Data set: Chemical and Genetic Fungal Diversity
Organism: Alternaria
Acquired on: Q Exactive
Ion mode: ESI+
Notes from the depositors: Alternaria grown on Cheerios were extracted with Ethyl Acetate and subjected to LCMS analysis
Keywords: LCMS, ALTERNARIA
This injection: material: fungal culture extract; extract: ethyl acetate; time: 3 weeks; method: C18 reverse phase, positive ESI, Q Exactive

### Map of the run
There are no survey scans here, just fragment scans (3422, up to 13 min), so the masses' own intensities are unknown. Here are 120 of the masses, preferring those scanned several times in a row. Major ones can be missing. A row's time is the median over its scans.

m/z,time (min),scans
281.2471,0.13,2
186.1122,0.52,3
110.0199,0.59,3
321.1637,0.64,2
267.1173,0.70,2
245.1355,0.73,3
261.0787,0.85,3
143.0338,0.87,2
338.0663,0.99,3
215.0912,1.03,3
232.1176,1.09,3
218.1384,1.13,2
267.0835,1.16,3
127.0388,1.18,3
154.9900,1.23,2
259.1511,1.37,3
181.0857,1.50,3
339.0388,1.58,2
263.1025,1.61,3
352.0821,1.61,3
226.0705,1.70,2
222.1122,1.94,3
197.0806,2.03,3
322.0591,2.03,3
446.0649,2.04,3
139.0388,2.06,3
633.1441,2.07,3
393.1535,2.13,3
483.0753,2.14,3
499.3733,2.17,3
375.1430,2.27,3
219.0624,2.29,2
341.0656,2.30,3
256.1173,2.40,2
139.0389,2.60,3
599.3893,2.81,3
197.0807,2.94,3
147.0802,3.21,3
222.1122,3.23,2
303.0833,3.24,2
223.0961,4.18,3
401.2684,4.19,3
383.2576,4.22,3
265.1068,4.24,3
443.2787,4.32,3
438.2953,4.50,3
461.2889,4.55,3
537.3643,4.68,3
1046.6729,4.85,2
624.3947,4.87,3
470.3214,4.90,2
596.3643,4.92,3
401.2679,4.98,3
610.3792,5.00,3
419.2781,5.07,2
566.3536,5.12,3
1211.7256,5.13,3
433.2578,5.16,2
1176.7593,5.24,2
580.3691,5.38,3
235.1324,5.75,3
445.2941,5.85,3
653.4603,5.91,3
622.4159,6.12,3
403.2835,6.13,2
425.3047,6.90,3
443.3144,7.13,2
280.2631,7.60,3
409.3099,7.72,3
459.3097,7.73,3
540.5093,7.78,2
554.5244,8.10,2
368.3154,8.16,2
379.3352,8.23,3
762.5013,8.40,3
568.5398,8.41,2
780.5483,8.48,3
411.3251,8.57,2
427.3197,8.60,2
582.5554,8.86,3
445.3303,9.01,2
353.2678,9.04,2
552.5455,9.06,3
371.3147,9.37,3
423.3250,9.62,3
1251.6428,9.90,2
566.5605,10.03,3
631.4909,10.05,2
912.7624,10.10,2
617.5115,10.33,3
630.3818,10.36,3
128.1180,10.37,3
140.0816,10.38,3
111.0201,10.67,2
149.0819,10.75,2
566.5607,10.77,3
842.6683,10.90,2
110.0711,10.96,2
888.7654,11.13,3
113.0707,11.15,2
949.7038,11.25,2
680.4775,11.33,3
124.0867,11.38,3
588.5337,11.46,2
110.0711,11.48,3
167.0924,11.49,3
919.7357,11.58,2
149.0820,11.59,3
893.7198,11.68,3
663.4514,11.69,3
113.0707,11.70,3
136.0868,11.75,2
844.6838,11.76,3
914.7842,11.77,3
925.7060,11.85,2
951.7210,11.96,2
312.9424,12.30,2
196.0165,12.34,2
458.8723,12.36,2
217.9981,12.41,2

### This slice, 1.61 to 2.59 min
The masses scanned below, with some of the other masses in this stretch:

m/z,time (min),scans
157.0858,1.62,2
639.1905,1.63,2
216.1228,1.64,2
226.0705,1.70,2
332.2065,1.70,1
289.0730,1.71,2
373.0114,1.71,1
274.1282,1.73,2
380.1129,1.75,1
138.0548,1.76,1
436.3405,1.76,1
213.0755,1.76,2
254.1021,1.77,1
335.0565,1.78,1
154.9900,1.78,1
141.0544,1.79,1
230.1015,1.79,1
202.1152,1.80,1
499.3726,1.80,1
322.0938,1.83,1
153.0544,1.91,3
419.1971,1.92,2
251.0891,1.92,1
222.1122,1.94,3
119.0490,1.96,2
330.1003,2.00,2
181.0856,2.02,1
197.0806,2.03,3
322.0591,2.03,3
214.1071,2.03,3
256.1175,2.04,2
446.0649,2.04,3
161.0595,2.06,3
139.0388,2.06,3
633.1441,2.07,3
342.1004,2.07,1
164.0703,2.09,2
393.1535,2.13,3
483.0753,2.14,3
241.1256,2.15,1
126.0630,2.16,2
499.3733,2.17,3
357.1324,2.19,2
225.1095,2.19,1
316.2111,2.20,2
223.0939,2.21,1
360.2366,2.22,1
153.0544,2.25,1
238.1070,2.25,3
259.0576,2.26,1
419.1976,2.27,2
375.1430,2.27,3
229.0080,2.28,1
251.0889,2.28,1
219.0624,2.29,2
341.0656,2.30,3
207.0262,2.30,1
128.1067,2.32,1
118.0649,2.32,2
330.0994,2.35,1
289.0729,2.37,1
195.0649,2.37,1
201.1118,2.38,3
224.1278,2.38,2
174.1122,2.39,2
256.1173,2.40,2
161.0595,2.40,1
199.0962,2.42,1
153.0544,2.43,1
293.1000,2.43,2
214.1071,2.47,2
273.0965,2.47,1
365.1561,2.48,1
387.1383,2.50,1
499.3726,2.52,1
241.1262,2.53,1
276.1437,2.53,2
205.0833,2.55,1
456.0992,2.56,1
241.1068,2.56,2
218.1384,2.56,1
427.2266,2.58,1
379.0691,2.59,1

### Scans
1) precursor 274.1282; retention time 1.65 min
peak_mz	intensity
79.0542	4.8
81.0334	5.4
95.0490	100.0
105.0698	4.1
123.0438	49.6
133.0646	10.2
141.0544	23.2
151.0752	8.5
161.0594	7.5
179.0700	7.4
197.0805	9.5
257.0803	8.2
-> C12H20NO6+; most likely C12H16O6 as [M+NH4]+. No structure assigned. (p = 0.97).
Annotated peaks:
- 197.0805 C10H13O4+
- 179.0700 C10H11O3+
- 161.0594 C10H9O2+
- 151.0752 C9H11O2+
- 141.0544 C7H9O3+
- 133.0646 C9H9O+
- 123.0438 C7H7O2+
- 105.0698 C8H9+
- 95.0490 C6H7O+
- 81.0334 C5H5O+
- 79.0542 C6H7+

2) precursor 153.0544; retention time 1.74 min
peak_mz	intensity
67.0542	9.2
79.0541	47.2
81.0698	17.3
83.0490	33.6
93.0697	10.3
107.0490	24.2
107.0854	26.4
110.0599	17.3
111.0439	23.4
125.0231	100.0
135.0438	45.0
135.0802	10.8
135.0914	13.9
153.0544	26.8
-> The ion is C8H9O3+. (p = 1.00).
Annotated peaks:
- 153.0544 precursor
- 135.0438 C8H7O2+
- 125.0231 C6H5O3+
- 111.0439 C6H7O2+
- 107.0490 C7H7O+
- 83.0490 C5H7O+
- 81.0698 C6H9+
- 79.0541 C6H7+
- 67.0542 C5H7+

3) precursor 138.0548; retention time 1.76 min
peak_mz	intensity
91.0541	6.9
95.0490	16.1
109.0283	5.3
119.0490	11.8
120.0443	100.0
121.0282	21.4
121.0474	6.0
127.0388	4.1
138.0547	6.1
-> The ion is C7H8NO2+. (p = 1.00).
Annotated peaks:
- 138.0547 precursor
- 121.0282 C7H5O2+
- 120.0443 C7H6NO+
- 109.0283 C6H5O2+
- 95.0490 C6H7O+

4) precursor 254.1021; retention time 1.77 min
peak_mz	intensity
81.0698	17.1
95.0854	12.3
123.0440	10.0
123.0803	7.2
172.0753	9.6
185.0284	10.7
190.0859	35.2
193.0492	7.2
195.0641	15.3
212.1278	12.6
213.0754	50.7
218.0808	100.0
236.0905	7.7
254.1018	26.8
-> The ion is C12H16NO5+. (p = 0.98).
Annotated peaks:
- 254.1018 precursor
- 236.0905 C12H14NO4+
- 218.0808 C12H12NO3+
- 213.0754 C10H13O5+
- 195.0641 C10H11O4+
- 193.0492 C10H9O4+
- 190.0859 C11H12NO2+
- 172.0753 C11H10NO+
- 123.0803 C8H11O+
- 123.0440 C7H7O2+
- 95.0854 C7H11+
- 81.0698 C6H9+

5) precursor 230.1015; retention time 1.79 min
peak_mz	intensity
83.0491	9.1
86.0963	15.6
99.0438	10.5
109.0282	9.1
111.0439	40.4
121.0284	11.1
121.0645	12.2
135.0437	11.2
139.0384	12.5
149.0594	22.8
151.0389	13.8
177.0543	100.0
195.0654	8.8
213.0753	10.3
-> The ion is C10H16NO5+. (p = 0.98).
Annotated peaks:
- 213.0753 C10H13O5+
- 195.0654 C10H11O4+
- 177.0543 C10H9O3+
- 151.0389 C8H7O3+
- 149.0594 C9H9O2+
- 139.0384 C7H7O3+
- 135.0437 C8H7O2+
- 121.0645 C8H9O+
- 121.0284 C7H5O2+
- 111.0439 C6H7O2+
- 109.0282 C6H5O2+
- 99.0438 C5H7O2+
- 83.0491 C5H7O+

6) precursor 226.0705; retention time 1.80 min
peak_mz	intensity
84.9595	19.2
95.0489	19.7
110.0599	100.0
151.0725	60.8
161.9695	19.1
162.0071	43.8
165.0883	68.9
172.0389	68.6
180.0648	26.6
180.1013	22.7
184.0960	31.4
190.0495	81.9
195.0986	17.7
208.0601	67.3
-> C10H12NO5+; most likely C10H11NO5 as [M+H]+. No structure assigned. (p = 0.94).
Ranked candidates for C10H11NO5 [M+H]+:
- O=C(O)CC(O)C(=O)Nc1ccccc1O (in silico), p=7%
- O=C(CC(O)C(=O)O)Nc1ccccc1O (in silico), p=3%
- something else, p=90%
Annotated peaks:
- 208.0601 C10H10NO4+
- 190.0495 C10H8NO3+
- 180.0648 C9H10NO3+
- 172.0389 C10H6NO2+
- 110.0599 C6H8NO+
- 95.0489 C6H7O+

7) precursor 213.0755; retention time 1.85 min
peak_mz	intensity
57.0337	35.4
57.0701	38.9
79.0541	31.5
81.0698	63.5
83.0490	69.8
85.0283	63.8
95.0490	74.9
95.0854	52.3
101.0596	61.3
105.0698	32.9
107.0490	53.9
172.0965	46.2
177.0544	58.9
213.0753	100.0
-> The ion is C10H13O5+. (p = 1.00).
Annotated peaks:
- 213.0753 precursor
- 177.0544 C10H9O3+
- 107.0490 C7H7O+
- 105.0698 C8H9+
- 101.0596 C5H9O2+
- 95.0854 C7H11+
- 95.0490 C6H7O+
- 85.0283 C4H5O2+
- 83.0490 C5H7O+
- 81.0698 C6H9+
- 79.0541 C6H7+
- 57.0701 C4H9+
- 57.0337 C3H5O+

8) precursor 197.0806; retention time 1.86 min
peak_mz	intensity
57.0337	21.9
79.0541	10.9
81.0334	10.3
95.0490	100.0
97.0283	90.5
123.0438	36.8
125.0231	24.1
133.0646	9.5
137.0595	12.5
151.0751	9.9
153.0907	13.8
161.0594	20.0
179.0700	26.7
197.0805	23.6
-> The ion is C10H13O4+. (p = 1.00).
Annotated peaks:
- 197.0805 precursor
- 179.0700 C10H11O3+
- 161.0594 C10H9O2+
- 153.0907 C9H13O2+
- 151.0751 C9H11O2+
- 137.0595 C8H9O2+
- 133.0646 C9H9O+
- 125.0231 C6H5O3+
- 123.0438 C7H7O2+
- 97.0283 C5H5O2+
- 95.0490 C6H7O+
- 81.0334 C5H5O+
- 79.0541 C6H7+
- 57.0337 C3H5O+

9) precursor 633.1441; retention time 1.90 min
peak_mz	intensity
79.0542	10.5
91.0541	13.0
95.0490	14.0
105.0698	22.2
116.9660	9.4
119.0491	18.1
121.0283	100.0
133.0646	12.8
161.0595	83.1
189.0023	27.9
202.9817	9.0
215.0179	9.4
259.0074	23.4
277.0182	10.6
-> Ion C29H29O16+; neutral C29H28O16, RDBE 16; structure open.
Annotated peaks:
- 277.0182 C9H9O10+
- 259.0074 C9H7O9+
- 215.0179 C8H7O7+
- 189.0023 C6H5O7+
- 161.0595 C10H9O2+
- 133.0646 C9H9O+
- 121.0283 C7H5O2+
- 119.0491 C8H7O+
- 105.0698 C8H9+
- 95.0490 C6H7O+
- 91.0541 C7H7+
- 79.0542 C6H7+

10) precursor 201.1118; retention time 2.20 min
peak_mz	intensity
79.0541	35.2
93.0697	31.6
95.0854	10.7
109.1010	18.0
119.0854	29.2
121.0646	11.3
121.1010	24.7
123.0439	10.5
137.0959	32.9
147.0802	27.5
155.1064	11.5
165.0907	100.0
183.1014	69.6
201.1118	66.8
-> C10H17O4+; most likely C10H16O4 as [M+H]+. No structure assigned. (p = 0.88).
Annotated peaks:
- 201.1118 precursor
- 183.1014 C10H15O3+
- 165.0907 C10H13O2+
- 155.1064 C9H15O2+
- 147.0802 C10H11O+
- 137.0959 C9H13O+
- 123.0439 C7H7O2+
- 121.1010 C9H13+
- 121.0646 C8H9O+
- 119.0854 C9H11+
- 109.1010 C8H13+
- 95.0854 C7H11+
- 93.0697 C7H9+
- 79.0541 C6H7+

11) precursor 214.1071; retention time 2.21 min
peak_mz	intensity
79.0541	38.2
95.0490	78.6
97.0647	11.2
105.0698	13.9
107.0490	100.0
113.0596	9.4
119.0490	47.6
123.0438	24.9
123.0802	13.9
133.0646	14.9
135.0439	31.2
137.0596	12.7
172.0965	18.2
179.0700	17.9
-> The ion is C10H16NO4+. (p = 1.00).
Annotated peaks:
- 179.0700 C10H11O3+
- 172.0965 C8H14NO3+
- 137.0596 C8H9O2+
- 135.0439 C8H7O2+
- 133.0646 C9H9O+
- 123.0802 C8H11O+
- 123.0438 C7H7O2+
- 119.0490 C8H7O+
- 113.0596 C6H9O2+
- 107.0490 C7H7O+
- 105.0698 C8H9+
- 97.0647 C6H9O+
- 95.0490 C6H7O+
- 79.0541 C6H7+

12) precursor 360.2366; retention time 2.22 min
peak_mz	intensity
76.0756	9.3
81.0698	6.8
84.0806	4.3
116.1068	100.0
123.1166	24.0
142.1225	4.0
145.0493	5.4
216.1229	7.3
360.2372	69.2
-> C18H34NO6+; most likely C18H33NO6 as [M+H]+. No structure assigned. (p = 0.94).
Annotated peaks:
- 360.2372 precursor
- 216.1229 C10H18NO4+
- 145.0493 C6H9O4+
- 142.1225 C8H16NO+
- 123.1166 C9H15+
- 116.1068 C6H14NO+
- 84.0806 C5H10N+
- 81.0698 C6H9+
- 76.0756 C3H10NO+

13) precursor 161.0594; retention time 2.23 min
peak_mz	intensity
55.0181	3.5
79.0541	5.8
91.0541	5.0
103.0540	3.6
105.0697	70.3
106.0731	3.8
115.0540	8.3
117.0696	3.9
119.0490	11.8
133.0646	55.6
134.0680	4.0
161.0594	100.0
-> The ion is C10H9O2+. (p = 1.00).
Annotated peaks:
- 161.0594 precursor
- 133.0646 C9H9O+
- 119.0490 C8H7O+
- 117.0696 C9H9+
- 115.0540 C9H7+
- 105.0697 C8H9+
- 103.0540 C8H7+
- 91.0541 C7H7+
- 79.0541 C6H7+
- 55.0181 C3H3O+

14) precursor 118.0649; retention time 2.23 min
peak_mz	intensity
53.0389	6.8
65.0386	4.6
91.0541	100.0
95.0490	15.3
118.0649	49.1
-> The ion is C8H8N+. (p = 1.00).
Annotated peaks:
- 118.0649 precursor
- 91.0541 C7H7+
- 65.0386 C5H5+
- 53.0389 C4H5+

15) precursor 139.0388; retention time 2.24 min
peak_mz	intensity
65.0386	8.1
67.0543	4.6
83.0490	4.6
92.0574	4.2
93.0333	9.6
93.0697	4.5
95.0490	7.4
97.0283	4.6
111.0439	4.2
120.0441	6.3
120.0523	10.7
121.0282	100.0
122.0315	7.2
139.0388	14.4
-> The ion is C7H7O3+. (p = 1.00).
Annotated peaks:
- 139.0388 precursor
- 121.0282 C7H5O2+
- 111.0439 C6H7O2+
- 97.0283 C5H5O2+
- 95.0490 C6H7O+
- 93.0333 C6H5O+
- 83.0490 C5H7O+
- 67.0543 C5H7+
- 65.0386 C5H5+

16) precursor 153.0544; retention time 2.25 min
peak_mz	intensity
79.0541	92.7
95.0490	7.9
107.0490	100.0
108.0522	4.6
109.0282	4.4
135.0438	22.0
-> C8H9O3+; most likely C8H8O3 as [M+H]+. No structure assigned. (p = 0.94).
Ranked candidates for C8H8O3 [M+H]+:
- 6,8a-dihydro-4aH-pyrano[3,2-b]pyran-2-one, O=C1C=CC2OCC=CC2O1, p=6%
- CC1OC1C=C1C=CC(=O)O1 (in silico), p=6%
- 5-[(E)-4-hydroxybut-2-enylidene]furan-2-one, O=C1C=CC(=CC=CCO)O1, p=3%
- something else, p=85%
Annotated peaks:
- 135.0438 C8H7O2+
- 109.0282 C6H5O2+
- 107.0490 C7H7O+
- 95.0490 C6H7O+
- 79.0541 C6H7+

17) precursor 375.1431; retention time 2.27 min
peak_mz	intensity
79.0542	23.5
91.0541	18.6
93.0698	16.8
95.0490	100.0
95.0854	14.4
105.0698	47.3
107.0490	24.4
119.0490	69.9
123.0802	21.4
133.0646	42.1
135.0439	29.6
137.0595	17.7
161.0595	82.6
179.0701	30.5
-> Ion formula probably C20H23O7+. (p = 0.81).
Annotated peaks:
- 179.0701 C10H11O3+
- 161.0595 C10H9O2+
- 137.0595 C8H9O2+
- 135.0439 C8H7O2+
- 133.0646 C9H9O+
- 123.0802 C8H11O+
- 119.0490 C8H7O+
- 107.0490 C7H7O+
- 105.0698 C8H9+
- 95.0854 C7H11+
- 95.0490 C6H7O+
- 93.0698 C7H9+
- 91.0541 C7H7+
- 79.0542 C6H7+

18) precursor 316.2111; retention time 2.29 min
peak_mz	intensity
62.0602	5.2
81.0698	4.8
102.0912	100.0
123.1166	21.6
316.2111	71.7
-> C16H30NO5+; most likely C16H29NO5 as [M+H]+. No structure assigned. (p = 0.91). Class: Fatty Acyls.
Ranked candidates for C16H29NO5 [M+H]+:
- COC(=O)CCC(=O)OCCN1C(C)(C)CC(O)CC1(C)C, p=11%
- CC1(C)CC(OC(=O)CCCC(=O)O)CC(C)(C)N1CCO (in silico), p=3%
- COC(=O)CCC(=O)OC1CC(C)(C)N(CCO)C(C)(C)C1 (in silico), p=3%
- something else, p=83%
Annotated peaks:
- 316.2111 precursor
- 123.1166 C9H15+
- 102.0912 C5H12NO+
- 81.0698 C6H9+
- 62.0602 C2H8NO+

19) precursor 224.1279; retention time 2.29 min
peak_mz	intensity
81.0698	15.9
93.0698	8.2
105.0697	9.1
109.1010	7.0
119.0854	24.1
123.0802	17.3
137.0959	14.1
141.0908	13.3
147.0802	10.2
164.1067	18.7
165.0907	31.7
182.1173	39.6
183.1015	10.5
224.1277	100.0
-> The ion is C12H18NO3+. (p = 0.99).
Annotated peaks:
- 224.1277 precursor
- 183.1015 C10H15O3+
- 182.1173 C10H16NO2+
- 165.0907 C10H13O2+
- 164.1067 C10H14NO+
- 147.0802 C10H11O+
- 141.0908 C8H13O2+
- 137.0959 C9H13O+
- 123.0802 C8H11O+
- 119.0854 C9H11+
- 109.1010 C8H13+
- 105.0697 C8H9+
- 93.0698 C7H9+
- 81.0698 C6H9+

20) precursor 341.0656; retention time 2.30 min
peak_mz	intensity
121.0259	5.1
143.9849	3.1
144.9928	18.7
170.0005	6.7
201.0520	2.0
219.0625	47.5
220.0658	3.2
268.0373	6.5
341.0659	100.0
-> C13H18NaO7S+; most likely C13H18O7S as [M+Na]+. No structure assigned. (p = 0.94).
Annotated peaks:
- 341.0659 precursor
- 268.0373 C10H13NaO5S+•
- 219.0625 C10H12NaO4+
- 201.0520 C10H10NaO3+
- 144.9928 C3H6NaO3S+
- 121.0259 C5H6NaO2+

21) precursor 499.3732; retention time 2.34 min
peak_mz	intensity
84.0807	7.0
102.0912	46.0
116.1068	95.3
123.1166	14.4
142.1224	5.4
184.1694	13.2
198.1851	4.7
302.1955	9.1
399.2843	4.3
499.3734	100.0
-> C27H51N2O6+; most likely C27H50N2O6 as [M+H]+. No structure assigned. (p = 0.97).
Annotated peaks:
- 499.3734 precursor
- 399.2843 C21H39N2O5+
- 302.1955 C15H28NO5+
- 198.1851 C12H24NO+
- 184.1694 C11H22NO+
- 142.1224 C8H16NO+
- 123.1166 C9H15+
- 116.1068 C6H14NO+
- 102.0912 C5H12NO+
- 84.0807 C5H10N+

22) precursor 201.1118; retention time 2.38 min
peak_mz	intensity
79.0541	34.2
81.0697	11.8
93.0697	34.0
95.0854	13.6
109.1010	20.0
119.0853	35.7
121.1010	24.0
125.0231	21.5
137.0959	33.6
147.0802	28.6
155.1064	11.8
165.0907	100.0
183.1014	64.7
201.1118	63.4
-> The ion is C10H17O4+. (p = 1.00).
Annotated peaks:
- 201.1118 precursor
- 183.1014 C10H15O3+
- 165.0907 C10H13O2+
- 155.1064 C9H15O2+
- 147.0802 C10H11O+
- 137.0959 C9H13O+
- 121.1010 C9H13+
- 119.0853 C9H11+
- 109.1010 C8H13+
- 95.0854 C7H11+
- 93.0697 C7H9+
- 81.0697 C6H9+
- 79.0541 C6H7+

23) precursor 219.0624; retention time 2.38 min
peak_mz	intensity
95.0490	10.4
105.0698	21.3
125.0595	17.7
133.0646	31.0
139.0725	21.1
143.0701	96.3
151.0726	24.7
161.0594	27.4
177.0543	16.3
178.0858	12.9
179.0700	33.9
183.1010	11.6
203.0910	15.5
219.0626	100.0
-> C10H12NaO4+; most likely C10H12O4 as [M+Na]+. No structure assigned. (p = 0.93).
Annotated peaks:
- 219.0626 precursor
- 179.0700 C10H11O3+
- 177.0543 C10H9O3+
- 161.0594 C10H9O2+
- 143.0701 C7H11O3+
- 133.0646 C9H9O+
- 125.0595 C7H9O2+
- 105.0698 C8H9+
- 95.0490 C6H7O+

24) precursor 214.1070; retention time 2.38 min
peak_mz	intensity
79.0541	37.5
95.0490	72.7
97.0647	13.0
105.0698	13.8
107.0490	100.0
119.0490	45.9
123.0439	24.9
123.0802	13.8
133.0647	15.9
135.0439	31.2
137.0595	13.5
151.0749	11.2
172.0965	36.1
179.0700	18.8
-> The ion is C10H16NO4+. (p = 1.00).
Annotated peaks:
- 179.0700 C10H11O3+
- 172.0965 C8H14NO3+
- 151.0749 C9H11O2+
- 137.0595 C8H9O2+
- 135.0439 C8H7O2+
- 133.0647 C9H9O+
- 123.0802 C8H11O+
- 123.0439 C7H7O2+
- 119.0490 C8H7O+
- 107.0490 C7H7O+
- 105.0698 C8H9+
- 97.0647 C6H9O+
- 95.0490 C6H7O+
- 79.0541 C6H7+

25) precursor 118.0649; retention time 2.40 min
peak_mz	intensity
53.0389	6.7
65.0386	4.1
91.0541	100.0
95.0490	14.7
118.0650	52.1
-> The ion is C8H8N+. (p = 1.00).
Annotated peaks:
- 118.0650 precursor
- 91.0541 C7H7+
- 65.0386 C5H5+
- 53.0389 C4H5+

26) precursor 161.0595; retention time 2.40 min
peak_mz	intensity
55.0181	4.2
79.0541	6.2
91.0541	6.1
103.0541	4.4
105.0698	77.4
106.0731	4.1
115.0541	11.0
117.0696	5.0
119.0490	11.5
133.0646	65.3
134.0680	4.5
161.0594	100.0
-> The ion is C10H9O2+. (p = 1.00).
Annotated peaks:
- 161.0594 precursor
- 133.0646 C9H9O+
- 119.0490 C8H7O+
- 117.0696 C9H9+
- 115.0541 C9H7+
- 105.0698 C8H9+
- 103.0541 C8H7+
- 91.0541 C7H7+
- 79.0541 C6H7+
- 55.0181 C3H3O+

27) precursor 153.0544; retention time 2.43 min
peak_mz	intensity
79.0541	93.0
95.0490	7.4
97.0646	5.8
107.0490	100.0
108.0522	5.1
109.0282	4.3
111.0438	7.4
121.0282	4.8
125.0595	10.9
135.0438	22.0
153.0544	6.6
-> The ion is C8H9O3+. May be an in-source fragment. (p = 1.00).
Annotated peaks:
- 153.0544 precursor
- 135.0438 C8H7O2+
- 125.0595 C7H9O2+
- 121.0282 C7H5O2+
- 111.0438 C6H7O2+
- 109.0282 C6H5O2+
- 107.0490 C7H7O+
- 97.0646 C6H9O+
- 95.0490 C6H7O+
- 79.0541 C6H7+

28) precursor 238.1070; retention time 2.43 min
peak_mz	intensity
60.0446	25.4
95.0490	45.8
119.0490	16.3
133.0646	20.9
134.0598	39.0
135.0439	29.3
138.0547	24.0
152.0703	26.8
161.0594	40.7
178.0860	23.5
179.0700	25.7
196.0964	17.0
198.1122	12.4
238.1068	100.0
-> The ion is C12H16NO4+. (p = 0.99).
Annotated peaks:
- 238.1068 precursor
- 196.0964 C10H14NO3+
- 179.0700 C10H11O3+
- 178.0860 C10H12NO2+
- 161.0594 C10H9O2+
- 152.0703 C8H10NO2+
- 138.0547 C7H8NO2+
- 135.0439 C8H7O2+
- 134.0598 C8H8NO+
- 133.0646 C9H9O+
- 119.0490 C8H7O+
- 95.0490 C6H7O+
- 60.0446 C2H6NO+

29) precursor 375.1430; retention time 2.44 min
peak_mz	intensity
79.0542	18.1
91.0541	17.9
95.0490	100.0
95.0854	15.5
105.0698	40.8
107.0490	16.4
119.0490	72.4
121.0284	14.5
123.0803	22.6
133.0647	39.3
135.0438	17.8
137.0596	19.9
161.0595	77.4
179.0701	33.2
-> Ion formula probably C20H23O7+. (p = 0.81).
Annotated peaks:
- 179.0701 C10H11O3+
- 161.0595 C10H9O2+
- 137.0596 C8H9O2+
- 135.0438 C8H7O2+
- 133.0647 C9H9O+
- 123.0803 C8H11O+
- 121.0284 C7H5O2+
- 119.0490 C8H7O+
- 107.0490 C7H7O+
- 105.0698 C8H9+
- 95.0854 C7H11+
- 95.0490 C6H7O+
- 91.0541 C7H7+
- 79.0542 C6H7+

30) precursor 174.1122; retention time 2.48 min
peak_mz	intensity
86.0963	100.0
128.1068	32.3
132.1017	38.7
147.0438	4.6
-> [M+H]+, C8H15NO3, CC(=O)NC(CC(C)C)C(=O)O, N-acetyl-l-leucine [level 2] The isomer N-Acetyl-D-allo-isoleucine (CCC(C)C(N=C(C)O)C(=O)O) fits about as well. Belongs to Carboxylic acids and derivatives.
Annotated peaks:
- 132.1017 C6H14NO2+
- 128.1068 C7H14NO+
- 86.0963 C5H12N+

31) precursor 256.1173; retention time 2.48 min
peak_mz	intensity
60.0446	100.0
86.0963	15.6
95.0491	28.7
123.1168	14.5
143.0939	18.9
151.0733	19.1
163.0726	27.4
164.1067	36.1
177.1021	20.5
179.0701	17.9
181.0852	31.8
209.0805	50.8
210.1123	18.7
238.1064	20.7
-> Ion formula probably C12H18NO5+. (p = 0.76).
Annotated peaks:
- 238.1064 C12H16NO4+
- 210.1123 C11H16NO3+
- 209.0805 C11H13O4+
- 181.0852 C10H13O3+
- 179.0701 C10H11O3+
- 164.1067 C10H14NO+
- 123.1168 C9H15+
- 95.0491 C6H7O+
- 86.0963 C5H12N+
- 60.0446 C2H6NO+

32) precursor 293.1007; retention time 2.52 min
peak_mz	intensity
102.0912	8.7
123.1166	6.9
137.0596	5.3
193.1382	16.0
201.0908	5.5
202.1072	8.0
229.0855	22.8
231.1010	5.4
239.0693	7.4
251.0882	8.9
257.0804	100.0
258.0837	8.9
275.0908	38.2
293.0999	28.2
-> Formula C15H16O6, ion [M+H]+. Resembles Altenuene (C12=CC(O)C(O)CC1(C)OC(=O)c1c(O)cc(OC)cc12) but not peak for peak; possibly an isomer. (Organoheterocyclic compounds / Benzopyrans).
Annotated peaks:
- 293.0999 precursor
- 275.0908 C15H15O5+
- 257.0804 C15H13O4+
- 239.0693 C15H11O3+
- 231.1010 C14H15O3+
- 229.0855 C14H13O3+
- 201.0908 C13H13O2+

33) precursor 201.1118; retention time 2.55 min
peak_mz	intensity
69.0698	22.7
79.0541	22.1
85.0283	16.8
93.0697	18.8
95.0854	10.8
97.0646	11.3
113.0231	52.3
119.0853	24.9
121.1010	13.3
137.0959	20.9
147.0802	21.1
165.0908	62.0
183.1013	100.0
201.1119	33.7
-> The ion is C10H17O4+. (p = 1.00).
Annotated peaks:
- 201.1119 precursor
- 183.1013 C10H15O3+
- 165.0908 C10H13O2+
- 147.0802 C10H11O+
- 137.0959 C9H13O+
- 121.1010 C9H13+
- 119.0853 C9H11+
- 113.0231 C5H5O3+
- 97.0646 C6H9O+
- 95.0854 C7H11+
- 93.0697 C7H9+
- 85.0283 C4H5O2+
- 79.0541 C6H7+
- 69.0698 C5H9+

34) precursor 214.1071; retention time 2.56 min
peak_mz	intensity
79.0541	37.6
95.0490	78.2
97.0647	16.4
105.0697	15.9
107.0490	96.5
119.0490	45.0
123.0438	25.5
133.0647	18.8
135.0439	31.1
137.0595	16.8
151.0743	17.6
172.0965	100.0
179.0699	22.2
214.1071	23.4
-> The ion is C10H16NO4+. (p = 1.00).
Annotated peaks:
- 214.1071 precursor
- 179.0699 C10H11O3+
- 172.0965 C8H14NO3+
- 151.0743 C9H11O2+
- 137.0595 C8H9O2+
- 135.0439 C8H7O2+
- 133.0647 C9H9O+
- 123.0438 C7H7O2+
- 119.0490 C8H7O+
- 107.0490 C7H7O+
- 105.0697 C8H9+
- 97.0647 C6H9O+
- 95.0490 C6H7O+
- 79.0541 C6H7+

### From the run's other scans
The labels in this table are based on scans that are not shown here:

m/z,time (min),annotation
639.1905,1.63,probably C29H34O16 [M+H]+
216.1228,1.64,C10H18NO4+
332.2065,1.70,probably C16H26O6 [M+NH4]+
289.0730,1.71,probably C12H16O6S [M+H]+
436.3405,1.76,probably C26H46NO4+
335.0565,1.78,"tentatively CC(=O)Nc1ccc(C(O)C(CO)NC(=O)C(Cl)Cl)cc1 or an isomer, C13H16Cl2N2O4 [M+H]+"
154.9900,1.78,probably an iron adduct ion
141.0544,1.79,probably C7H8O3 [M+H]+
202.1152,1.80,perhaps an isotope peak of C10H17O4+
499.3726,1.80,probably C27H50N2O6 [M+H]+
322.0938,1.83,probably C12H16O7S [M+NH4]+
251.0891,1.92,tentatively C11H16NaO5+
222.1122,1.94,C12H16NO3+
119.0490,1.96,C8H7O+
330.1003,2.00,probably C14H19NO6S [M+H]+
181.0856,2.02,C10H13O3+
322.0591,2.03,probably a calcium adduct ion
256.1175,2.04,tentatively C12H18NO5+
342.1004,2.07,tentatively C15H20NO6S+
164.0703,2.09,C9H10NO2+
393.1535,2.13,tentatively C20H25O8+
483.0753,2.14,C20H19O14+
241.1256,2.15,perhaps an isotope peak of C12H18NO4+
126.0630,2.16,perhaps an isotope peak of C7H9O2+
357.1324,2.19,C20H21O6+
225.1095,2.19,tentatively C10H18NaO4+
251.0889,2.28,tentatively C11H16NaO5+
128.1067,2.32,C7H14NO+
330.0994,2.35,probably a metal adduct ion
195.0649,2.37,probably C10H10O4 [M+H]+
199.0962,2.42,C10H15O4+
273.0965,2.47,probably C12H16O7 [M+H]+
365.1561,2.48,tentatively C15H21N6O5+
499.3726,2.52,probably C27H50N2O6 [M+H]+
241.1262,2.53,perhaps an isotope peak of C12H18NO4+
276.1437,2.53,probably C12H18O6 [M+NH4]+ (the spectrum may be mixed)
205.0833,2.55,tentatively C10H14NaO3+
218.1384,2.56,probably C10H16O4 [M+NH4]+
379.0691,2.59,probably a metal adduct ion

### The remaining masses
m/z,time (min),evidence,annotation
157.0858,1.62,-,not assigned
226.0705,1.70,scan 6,probably C10H11NO5 [M+H]+
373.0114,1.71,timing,probably [M+K]+ of the molecule that gives 335.0565 (tentatively CC(=O)Nc1ccc(C(O)C(CO)NC(=O)C(Cl)Cl)cc1 or an isomer)
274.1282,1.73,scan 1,probably C12H16O6 [M+NH4]+
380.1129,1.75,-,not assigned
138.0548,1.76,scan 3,C7H8NO2+
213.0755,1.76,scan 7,C10H13O5+
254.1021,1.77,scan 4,C12H16NO5+
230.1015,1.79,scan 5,C10H16NO5+
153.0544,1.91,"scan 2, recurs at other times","C8H9O3+ (perhaps background, or a peak's tail)"
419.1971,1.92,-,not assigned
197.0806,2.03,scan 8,C10H13O4+
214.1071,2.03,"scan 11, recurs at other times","C10H16NO4+ (perhaps background, or a peak's tail)"
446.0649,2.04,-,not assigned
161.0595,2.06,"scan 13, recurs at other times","C10H9O2+ (perhaps background, or a peak's tail)"
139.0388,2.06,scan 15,C7H7O3+
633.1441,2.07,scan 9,C29H29O16+
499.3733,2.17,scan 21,probably C27H50N2O6 [M+H]+
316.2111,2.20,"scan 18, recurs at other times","probably C16H29NO5 [M+H]+ (perhaps background, or a peak's tail)"
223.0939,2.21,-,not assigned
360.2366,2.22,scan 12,probably C18H33NO6 [M+H]+
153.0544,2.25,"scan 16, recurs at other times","probably C8H8O3 [M+H]+ (perhaps background, or a peak's tail)"
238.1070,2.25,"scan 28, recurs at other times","C12H16NO4+ (perhaps background, or a peak's tail)"
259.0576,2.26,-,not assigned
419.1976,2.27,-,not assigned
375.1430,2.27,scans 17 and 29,tentatively C20H23O7+
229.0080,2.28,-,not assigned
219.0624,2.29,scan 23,probably C10H12O4 [M+Na]+
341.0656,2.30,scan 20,probably C13H18O7S [M+Na]+
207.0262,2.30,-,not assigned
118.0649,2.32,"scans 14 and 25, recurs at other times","C8H8N+ (perhaps background, or a peak's tail)"
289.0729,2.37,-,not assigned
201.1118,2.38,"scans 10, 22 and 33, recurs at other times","probably C10H16O4 [M+H]+ (perhaps background, or a peak's tail)"
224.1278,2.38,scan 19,C12H18NO3+
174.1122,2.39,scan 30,"putatively N-acetyl-l-leucine or an isomer, C8H15NO3 [M+H]+"
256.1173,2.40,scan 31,tentatively C12H18NO5+
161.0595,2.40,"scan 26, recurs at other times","C10H9O2+ (perhaps background, or a peak's tail)"
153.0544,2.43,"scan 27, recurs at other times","C8H9O3+ (perhaps background, or a peak's tail)"
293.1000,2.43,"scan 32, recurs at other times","tentatively Altenuene or an isomer, C15H16O6 [M+H]+ (perhaps background, or a peak's tail)"
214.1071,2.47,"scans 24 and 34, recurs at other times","C10H16NO4+ (perhaps background, or a peak's tail)"
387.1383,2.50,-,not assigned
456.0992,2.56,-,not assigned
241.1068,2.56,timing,probably [M+H-H2O]+ of the molecule that gives 276.1437 (C12H18O6)
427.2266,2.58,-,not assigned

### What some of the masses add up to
- At 1.78 min, 2 masses probably come from one molecule, tentatively CC(=O)Nc1ccc(C(O)C(CO)NC(=O)C(Cl)Cl)cc1 or an isomer (C13H16Cl2N2O4): 335.0565 [M+H]+ and 373.0114 [M+K]+.
- At 2.53 min, 2 masses probably come from one molecule, C12H18O6: 276.1437 [M+NH4]+ and 241.1068 [M+H-H2O]+.